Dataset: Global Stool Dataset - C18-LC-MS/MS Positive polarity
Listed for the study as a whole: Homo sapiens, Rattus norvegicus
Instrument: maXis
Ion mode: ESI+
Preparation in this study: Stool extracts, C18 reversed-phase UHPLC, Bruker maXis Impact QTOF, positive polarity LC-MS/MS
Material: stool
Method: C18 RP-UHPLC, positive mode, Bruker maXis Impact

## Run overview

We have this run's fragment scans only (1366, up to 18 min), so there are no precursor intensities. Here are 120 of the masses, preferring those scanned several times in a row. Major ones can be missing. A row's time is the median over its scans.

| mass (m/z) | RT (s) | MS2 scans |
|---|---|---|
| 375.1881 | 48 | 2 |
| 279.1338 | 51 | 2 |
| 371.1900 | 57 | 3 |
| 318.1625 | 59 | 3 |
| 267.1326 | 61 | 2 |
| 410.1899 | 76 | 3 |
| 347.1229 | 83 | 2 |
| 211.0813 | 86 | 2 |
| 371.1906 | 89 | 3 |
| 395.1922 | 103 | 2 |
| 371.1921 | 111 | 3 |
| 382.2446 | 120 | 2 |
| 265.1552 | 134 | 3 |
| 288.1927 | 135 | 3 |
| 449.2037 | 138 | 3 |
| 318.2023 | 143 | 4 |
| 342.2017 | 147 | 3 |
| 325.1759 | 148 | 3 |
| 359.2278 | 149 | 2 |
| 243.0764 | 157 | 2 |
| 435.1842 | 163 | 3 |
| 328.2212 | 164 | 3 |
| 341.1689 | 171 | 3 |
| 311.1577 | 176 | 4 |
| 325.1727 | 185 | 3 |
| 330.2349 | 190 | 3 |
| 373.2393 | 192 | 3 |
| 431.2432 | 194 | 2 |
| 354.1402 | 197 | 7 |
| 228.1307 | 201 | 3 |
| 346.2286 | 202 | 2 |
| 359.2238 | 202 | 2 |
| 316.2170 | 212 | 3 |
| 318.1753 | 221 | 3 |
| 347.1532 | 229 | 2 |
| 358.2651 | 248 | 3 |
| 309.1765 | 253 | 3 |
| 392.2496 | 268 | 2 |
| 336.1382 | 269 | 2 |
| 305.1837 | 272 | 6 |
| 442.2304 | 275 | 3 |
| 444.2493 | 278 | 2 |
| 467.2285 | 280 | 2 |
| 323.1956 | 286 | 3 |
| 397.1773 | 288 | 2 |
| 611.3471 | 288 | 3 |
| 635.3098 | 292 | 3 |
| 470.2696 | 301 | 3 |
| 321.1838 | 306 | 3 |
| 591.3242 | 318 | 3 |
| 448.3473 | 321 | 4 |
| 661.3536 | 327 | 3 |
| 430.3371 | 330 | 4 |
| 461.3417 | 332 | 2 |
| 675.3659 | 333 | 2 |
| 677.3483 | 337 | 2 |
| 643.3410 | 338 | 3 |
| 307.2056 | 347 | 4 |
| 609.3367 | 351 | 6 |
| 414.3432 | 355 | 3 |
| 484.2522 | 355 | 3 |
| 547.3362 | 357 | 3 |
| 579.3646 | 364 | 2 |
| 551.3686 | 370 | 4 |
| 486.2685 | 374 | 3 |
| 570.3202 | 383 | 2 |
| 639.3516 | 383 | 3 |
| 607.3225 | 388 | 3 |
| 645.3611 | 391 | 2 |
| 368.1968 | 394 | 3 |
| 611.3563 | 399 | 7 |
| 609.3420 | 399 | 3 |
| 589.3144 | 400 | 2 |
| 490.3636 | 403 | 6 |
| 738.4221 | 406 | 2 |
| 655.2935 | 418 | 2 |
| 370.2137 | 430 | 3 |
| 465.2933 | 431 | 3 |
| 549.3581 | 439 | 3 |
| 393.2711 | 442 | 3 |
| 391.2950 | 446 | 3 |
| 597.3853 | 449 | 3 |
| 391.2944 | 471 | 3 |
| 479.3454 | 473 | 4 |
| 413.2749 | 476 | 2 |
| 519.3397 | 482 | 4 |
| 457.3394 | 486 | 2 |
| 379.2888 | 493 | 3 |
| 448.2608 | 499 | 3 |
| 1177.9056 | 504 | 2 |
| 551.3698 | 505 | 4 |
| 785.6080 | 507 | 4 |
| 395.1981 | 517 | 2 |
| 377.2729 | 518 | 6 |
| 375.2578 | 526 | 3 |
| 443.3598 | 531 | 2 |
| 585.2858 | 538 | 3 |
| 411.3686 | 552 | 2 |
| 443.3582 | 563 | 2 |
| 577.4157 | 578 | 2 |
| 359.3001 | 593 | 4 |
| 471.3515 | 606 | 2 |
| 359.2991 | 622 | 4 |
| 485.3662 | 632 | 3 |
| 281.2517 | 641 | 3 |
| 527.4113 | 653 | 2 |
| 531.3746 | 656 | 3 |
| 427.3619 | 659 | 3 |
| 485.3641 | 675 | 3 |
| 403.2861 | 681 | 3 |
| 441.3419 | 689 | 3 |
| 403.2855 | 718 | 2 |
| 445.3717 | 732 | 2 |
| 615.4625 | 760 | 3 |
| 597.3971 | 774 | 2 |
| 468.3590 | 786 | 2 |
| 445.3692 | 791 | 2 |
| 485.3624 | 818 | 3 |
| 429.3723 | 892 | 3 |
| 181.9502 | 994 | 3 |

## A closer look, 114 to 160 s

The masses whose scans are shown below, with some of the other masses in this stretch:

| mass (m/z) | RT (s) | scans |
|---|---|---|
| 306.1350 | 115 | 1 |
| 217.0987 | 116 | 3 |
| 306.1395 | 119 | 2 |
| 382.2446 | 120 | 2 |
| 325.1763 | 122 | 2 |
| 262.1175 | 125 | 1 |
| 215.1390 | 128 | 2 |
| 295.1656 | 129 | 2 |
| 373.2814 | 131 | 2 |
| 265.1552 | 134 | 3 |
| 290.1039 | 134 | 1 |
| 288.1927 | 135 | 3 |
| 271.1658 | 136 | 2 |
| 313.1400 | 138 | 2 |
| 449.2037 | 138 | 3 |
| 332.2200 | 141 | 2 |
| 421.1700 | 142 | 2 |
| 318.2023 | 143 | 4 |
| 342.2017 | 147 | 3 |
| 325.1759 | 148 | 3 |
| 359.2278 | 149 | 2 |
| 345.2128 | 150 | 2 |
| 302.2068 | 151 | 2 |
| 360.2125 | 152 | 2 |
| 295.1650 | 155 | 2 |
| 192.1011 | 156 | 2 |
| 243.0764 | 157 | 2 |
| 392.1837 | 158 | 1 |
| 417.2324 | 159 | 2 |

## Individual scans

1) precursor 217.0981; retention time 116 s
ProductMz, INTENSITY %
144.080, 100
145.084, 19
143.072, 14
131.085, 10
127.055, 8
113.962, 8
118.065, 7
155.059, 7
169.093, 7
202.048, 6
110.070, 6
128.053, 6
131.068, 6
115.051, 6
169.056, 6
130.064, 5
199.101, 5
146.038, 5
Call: Peaks explained: 144.080 C10H10N+, 131.085 C10H11+, 127.055 C10H7+, 118.065 C8H8N+. Best ion formula, uncertain: C12H13N2O2+.

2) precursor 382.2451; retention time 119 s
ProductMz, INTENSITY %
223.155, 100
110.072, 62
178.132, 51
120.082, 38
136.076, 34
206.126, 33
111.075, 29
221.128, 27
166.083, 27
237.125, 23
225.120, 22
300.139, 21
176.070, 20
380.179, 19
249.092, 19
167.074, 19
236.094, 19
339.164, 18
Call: Best ion formula, uncertain: C18H32N5O4+. This scan alone may not settle the call.
Structure candidates for C18H31N5O4 [M+H]+, most likely first:
  CCC(C)C(NC(=O)C(NC(=O)C(N)Cc1cnc[nH]1)C(C)CC)C(=O)O, p=0.10
  CC(C)CC(NC(=O)C(CC(C)C)NC(=O)C(N)Cc1cnc[nH]1)C(=O)O, p=0.08
  CC(C)CC(N)C(=O)NC(Cc1cnc[nH]1)C(=O)NC(CC(C)C)C(=O)O, p=0.07
  CCC(C)C(NC(=O)C(N)Cc1cnc[nH]1)C(=O)NC(CC(C)C)C(=O)O, p=0.07
  CCC(C)C(NC(=O)C(Cc1cnc[nH]1)NC(=O)C(N)CC(C)C)C(=O)O, p=0.06
  something else, p=0.62

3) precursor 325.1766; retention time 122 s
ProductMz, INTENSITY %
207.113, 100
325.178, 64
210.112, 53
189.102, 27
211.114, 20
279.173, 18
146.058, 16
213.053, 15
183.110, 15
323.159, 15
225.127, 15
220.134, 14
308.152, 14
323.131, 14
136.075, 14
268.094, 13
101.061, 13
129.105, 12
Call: Best ion formula, uncertain: C16H25N2O5+. This scan alone may not settle the call.

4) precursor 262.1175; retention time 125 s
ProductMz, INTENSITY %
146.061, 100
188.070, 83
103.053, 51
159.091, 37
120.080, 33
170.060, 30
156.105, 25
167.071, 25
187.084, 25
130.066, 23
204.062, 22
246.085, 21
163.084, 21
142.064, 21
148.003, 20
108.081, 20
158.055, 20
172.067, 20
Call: Best ion formula, uncertain: C13H16N3O3+.

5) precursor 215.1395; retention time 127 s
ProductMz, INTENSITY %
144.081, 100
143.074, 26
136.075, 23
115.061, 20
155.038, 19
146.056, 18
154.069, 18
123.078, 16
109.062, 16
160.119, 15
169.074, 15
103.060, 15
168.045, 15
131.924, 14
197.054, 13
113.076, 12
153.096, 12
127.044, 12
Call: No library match. No formula scored well.

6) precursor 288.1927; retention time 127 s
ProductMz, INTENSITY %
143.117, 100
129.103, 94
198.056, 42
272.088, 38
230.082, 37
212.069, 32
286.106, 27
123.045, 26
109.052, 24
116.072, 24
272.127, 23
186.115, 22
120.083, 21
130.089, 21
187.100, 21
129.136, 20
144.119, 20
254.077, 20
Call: Composition C13H26N3O4+; not identified further. This scan alone may not settle the call. Some main peaks are unassigned, so the spectrum may be mixed.

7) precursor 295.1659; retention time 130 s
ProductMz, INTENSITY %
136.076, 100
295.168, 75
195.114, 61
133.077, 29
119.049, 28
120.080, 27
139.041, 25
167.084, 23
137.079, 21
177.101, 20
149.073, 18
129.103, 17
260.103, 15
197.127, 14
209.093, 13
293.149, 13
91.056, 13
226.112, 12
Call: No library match. No formula scored well. Small ions: 129.103 C6H13N2O+, 120.080 C8H10N+. Commonly read as 120.080 (phenylalanine immonium), though other structures fit.

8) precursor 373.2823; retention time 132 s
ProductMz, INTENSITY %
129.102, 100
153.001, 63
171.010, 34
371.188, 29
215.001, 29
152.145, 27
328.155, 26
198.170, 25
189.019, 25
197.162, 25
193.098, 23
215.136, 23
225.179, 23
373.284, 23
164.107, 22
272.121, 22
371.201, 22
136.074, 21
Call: Best ion formula, uncertain: C18H37N4O4+. This scan alone may not settle the call. Some main peaks are unassigned, so the spectrum may be mixed.

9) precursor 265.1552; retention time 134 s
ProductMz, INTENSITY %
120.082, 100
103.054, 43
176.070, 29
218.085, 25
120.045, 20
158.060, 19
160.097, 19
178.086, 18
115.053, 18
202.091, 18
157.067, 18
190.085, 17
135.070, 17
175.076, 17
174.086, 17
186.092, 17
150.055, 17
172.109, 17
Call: Best ion formula, uncertain: C14H21N2O3+.

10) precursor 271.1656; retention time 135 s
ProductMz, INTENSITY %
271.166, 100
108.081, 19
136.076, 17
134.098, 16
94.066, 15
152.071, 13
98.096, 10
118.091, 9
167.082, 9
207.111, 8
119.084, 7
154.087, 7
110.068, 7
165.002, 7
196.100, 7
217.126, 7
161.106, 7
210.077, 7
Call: Best ion formula, uncertain: C13H23N2O4+. This scan alone may not settle the call.

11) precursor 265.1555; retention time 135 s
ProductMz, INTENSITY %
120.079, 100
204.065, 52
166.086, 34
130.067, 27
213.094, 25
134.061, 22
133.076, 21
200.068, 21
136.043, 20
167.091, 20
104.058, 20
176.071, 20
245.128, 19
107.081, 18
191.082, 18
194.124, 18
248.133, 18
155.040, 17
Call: Best ion formula, uncertain: C14H21N2O3+. This scan alone may not settle the call. Some main peaks are unassigned, so the spectrum may be mixed.

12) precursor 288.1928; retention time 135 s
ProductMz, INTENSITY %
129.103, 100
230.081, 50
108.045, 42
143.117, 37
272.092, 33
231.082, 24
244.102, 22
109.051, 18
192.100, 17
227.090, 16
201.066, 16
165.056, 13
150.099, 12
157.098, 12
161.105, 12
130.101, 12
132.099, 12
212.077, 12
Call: Best ion formula, uncertain: C13H26N3O4+. This scan alone may not settle the call.

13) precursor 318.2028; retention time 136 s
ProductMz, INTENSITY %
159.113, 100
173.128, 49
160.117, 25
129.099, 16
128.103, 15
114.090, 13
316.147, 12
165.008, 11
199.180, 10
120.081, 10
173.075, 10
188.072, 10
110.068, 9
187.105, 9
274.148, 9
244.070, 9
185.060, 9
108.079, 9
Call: C14H28N3O5+; most likely C14H27N3O5 as [M+H]+. No structure assigned. This scan alone may not settle the call.
Structure candidates for C14H27N3O5 [M+H]+, most likely first:
  Val-Ser-Ile, CCC(C)C(NC(=O)C(CO)NC(=O)C(N)C(C)C)C(=O)O, p=0.04
  Ser-Val-Ile, CCC(C)C(NC(=O)C(NC(=O)C(N)CO)C(C)C)C(=O)O, p=0.03
  Ser-Val-Leu, CC(C)CC(NC(=O)C(NC(=O)C(N)CO)C(C)C)C(=O)O, p=0.03
  something else, p=0.90

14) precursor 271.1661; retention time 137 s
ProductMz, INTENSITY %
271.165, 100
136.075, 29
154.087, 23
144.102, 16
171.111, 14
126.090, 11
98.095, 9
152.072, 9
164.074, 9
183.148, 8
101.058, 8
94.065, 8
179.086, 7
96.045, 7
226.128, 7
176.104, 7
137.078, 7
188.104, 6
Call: Best ion formula, uncertain: C13H23N2O4+. This scan alone may not settle the call.

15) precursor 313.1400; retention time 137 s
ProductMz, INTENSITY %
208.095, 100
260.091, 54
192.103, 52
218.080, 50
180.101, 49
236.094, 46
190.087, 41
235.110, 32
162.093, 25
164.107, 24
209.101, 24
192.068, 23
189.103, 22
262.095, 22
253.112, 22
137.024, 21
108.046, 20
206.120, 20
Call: Best ion formula, uncertain: C14H21N2O6+. This scan alone may not settle the call.

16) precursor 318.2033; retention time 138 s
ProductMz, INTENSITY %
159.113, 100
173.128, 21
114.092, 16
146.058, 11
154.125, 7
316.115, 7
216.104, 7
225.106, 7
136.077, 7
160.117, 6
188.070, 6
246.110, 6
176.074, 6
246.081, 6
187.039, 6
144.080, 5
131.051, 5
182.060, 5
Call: C14H28N3O5+; most likely C14H27N3O5 as [M+H]+. No structure assigned. This scan alone may not settle the call.
Structure candidates for C14H27N3O5 [M+H]+, most likely first:
  Val-Ser-Ile, CCC(C)C(NC(=O)C(CO)NC(=O)C(N)C(C)C)C(=O)O, p=0.04
  Ser-Val-Ile, CCC(C)C(NC(=O)C(NC(=O)C(N)CO)C(C)C)C(=O)O, p=0.03
  Ser-Val-Leu, CC(C)CC(NC(=O)C(NC(=O)C(N)CO)C(C)C)C(=O)O, p=0.03
  something else, p=0.90

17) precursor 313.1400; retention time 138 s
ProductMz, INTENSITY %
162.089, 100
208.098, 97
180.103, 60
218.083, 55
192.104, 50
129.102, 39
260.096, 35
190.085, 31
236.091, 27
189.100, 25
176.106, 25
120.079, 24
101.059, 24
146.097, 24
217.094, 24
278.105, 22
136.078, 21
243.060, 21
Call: Best ion formula, uncertain: C14H21N2O6+. This scan alone may not settle the call.

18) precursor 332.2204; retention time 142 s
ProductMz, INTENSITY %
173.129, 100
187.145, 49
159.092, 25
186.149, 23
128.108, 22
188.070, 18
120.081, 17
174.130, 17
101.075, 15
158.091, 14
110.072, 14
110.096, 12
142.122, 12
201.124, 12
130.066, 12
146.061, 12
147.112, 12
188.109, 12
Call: C15H30N3O5+; most likely C15H29N3O5 as [M+H]+. No structure assigned. This scan alone may not settle the call.

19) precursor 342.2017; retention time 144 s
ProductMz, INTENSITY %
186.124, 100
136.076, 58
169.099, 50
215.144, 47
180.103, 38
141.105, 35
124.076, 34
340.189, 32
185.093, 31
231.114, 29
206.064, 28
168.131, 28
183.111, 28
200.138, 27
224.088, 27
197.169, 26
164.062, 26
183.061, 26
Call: Best ion formula, uncertain: C16H28N3O5+. Another ion of the same compound would help confirm this.

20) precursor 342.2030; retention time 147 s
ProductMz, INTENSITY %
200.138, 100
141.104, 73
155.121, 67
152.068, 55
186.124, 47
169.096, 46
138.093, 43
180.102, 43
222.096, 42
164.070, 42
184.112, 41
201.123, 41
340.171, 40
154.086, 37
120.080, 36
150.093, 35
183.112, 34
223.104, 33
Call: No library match. No formula scored well. Small ions: 120.080 C8H10N+. Commonly read as 120.080 (phenylalanine immonium), though other structures fit.

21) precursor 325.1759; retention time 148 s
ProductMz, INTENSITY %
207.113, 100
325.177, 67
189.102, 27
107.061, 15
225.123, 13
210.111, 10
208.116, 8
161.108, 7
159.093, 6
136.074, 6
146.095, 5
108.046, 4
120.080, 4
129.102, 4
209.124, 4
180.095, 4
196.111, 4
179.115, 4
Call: Fragment formulas: 225.123 C11H17N2O3+, 207.113 C11H15N2O2+, 189.102 C11H13N2O+, 107.061 C6H7N2+. Best ion formula, uncertain: C16H25N2O5+.

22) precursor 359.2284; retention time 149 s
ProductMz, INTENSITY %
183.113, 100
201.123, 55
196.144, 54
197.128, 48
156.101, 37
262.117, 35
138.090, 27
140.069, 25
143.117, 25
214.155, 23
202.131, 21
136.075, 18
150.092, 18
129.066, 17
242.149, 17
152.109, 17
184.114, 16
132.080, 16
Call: Fragments: 201.123 C9H17N2O3+, 197.128 C10H17N2O2+, 196.144 C10H18N3O+, 183.113 C9H15N2O2+, 156.101 C8H14NO2+, 138.090 C8H12NO+. Best ion formula, uncertain: C16H31N4O5+.

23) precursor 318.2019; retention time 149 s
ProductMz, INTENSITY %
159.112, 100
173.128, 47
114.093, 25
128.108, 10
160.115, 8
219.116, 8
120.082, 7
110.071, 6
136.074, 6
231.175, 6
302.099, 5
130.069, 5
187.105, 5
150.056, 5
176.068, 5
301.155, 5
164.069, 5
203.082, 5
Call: Assigned ions: 173.128 C8H17N2O2+, 164.069 C9H10NO2+, 159.112 C7H15N2O2+, 150.056 C8H8NO2+, 110.071 C5H8N3+. Best ion formula, uncertain: C14H28N3O5+. Likely class: Carboxylic acids and derivatives.

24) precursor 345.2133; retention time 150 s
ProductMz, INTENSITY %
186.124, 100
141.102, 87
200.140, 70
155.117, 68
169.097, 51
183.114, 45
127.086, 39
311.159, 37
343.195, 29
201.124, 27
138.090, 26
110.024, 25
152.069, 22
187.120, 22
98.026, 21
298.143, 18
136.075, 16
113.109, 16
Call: C15H29N4O5+; most likely C15H28N4O5 as [M+H]+. No structure assigned.

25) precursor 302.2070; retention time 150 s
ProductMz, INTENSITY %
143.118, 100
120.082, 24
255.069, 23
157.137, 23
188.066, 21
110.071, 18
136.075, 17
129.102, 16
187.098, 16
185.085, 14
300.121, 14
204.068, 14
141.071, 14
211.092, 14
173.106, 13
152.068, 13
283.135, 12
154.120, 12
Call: C14H28N3O4+; most likely C14H27N3O4 as [M+H]+. No structure assigned. This scan alone may not settle the call.
Structure candidates for C14H27N3O4 [M+H]+, most likely first:
  Val-Ala-Ile, CCC(C)C(NC(=O)C(C)NC(=O)C(N)C(C)C)C(=O)O, p=0.15
  Gly-Ile-Ile, CCC(C)C(NC(=O)C(NC(=O)CN)C(C)CC)C(=O)O, p=0.08
  Gly-Leu-Ile, CCC(C)C(NC(=O)C(CC(C)C)NC(=O)CN)C(=O)O, p=0.07
  Gly-Ile-Leu, CCC(C)C(NC(=O)CN)C(=O)NC(CC(C)C)C(=O)O, p=0.06
  Ala-Val-Leu, CC(C)CC(NC(=O)C(NC(=O)C(C)N)C(C)C)C(=O)O, p=0.04
  something else, p=0.60

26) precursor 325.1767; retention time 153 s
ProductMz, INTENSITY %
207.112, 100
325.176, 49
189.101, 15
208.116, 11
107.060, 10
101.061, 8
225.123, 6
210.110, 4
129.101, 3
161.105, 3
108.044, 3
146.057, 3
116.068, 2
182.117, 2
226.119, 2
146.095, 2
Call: Best ion formula, uncertain: C16H25N2O5+. This scan alone may not settle the call.

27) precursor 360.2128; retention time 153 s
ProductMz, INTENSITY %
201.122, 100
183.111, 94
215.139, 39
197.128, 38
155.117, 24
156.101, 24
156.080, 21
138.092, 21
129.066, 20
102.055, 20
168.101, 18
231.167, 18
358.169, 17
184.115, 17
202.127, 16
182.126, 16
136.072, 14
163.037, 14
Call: Best ion formula, uncertain: C16H30N3O6+.
Structure candidates for C16H29N3O6 [M+H]+, most likely first:
  Glu-Val-Leu, CC(C)CC(NC(=O)C(NC(=O)C(N)CCC(=O)O)C(C)C)C(=O)O, p=0.07
  Leu-Glu-Val, CC(C)CC(N)C(=O)NC(CCC(=O)O)C(=O)NC(C(=O)O)C(C)C, p=0.04
  something else, p=0.89

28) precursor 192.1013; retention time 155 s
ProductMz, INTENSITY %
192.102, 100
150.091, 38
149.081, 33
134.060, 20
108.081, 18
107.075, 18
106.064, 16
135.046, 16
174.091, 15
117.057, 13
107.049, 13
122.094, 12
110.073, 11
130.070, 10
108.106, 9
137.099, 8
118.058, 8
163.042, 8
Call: Composition C11H14NO2+; not identified further.

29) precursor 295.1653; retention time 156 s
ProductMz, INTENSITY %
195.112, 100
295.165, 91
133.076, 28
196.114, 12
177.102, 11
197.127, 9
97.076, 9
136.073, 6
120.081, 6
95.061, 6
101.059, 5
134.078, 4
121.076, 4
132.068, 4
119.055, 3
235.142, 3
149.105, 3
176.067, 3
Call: Composition C15H23N2O4+; not identified further.

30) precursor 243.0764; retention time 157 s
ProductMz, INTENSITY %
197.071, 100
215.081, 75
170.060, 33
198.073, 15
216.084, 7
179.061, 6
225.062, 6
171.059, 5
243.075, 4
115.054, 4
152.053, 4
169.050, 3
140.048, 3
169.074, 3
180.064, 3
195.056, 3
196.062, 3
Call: C13H11N2O3+; most likely C13H10N2O3 as [M+H]+. No structure assigned.
Structure candidates for C13H10N2O3 [M+H]+, most likely first:
  Cc1nc(C(=O)O)cc2c1[nH]c1ccc(O)cc12 (in silico), p=0.08
  5-(6-hydroxy-1H-indol-3-yl)-1H-pyrrole-2-carboxylic acid, O=C(O)c1ccc(-c2c[nH]c3cc(O)ccc23)[nH]1, p=0.04
  Cc1nc(C(=O)O)cc2c1[nH]c1cc(O)ccc12 (in silico), p=0.03
  5-(4-hydroxy-1H-indol-3-yl)-1H-pyrrole-2-carboxylic acid, O=C(O)c1ccc(-c2c[nH]c3cccc(O)c23)[nH]1, p=0.03
  something else, p=0.82

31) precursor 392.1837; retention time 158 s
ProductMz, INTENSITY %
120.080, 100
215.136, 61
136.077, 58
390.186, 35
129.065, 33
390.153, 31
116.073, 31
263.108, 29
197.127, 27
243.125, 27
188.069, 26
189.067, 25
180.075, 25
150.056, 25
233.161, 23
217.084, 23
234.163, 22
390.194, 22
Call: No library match. No formula scored well. Small ions: 120.080 C8H10N+. Commonly read as 120.080 (phenylalanine immonium), though other structures fit.

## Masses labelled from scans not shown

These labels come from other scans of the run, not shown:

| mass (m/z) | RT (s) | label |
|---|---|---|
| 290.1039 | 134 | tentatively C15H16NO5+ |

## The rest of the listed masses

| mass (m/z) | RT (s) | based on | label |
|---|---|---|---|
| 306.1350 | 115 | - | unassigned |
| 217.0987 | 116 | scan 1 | tentatively C12H13N2O2+ |
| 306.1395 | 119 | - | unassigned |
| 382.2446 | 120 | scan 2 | tentatively C18H32N5O4+ |
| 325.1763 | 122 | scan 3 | tentatively C16H25N2O5+ |
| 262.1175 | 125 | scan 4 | tentatively C13H16N3O3+ |
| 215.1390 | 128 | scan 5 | unassigned |
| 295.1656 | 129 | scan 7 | unassigned |
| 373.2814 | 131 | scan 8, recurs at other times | tentatively C18H37N4O4+ (the spectrum may be mixed) (perhaps background, or a peak's tail) |
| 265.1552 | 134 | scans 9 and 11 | tentatively C14H21N2O3+ |
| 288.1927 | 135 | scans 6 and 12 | probably C13H26N3O4+ (the spectrum may be mixed) |
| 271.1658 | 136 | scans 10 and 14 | tentatively C13H23N2O4+ |
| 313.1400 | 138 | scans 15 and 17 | tentatively C14H21N2O6+ |
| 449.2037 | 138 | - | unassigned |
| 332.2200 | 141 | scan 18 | probably C15H29N3O5 [M+H]+ |
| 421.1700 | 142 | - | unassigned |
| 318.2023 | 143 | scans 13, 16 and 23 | probably C14H27N3O5 [M+H]+ |
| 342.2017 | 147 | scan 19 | tentatively C16H28N3O5+ |
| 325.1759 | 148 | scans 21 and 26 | tentatively C16H25N2O5+ |
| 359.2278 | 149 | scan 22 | tentatively C16H31N4O5+ |
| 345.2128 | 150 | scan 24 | probably C15H28N4O5 [M+H]+ |
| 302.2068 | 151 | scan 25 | probably C14H27N3O4 [M+H]+ |
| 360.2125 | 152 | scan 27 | tentatively C16H30N3O6+ |
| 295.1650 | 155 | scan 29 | C15H23N2O4+ |
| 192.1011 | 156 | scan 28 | probably C11H14NO2+ |
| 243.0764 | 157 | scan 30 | probably C13H10N2O3 [M+H]+ |
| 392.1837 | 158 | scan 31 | unassigned |
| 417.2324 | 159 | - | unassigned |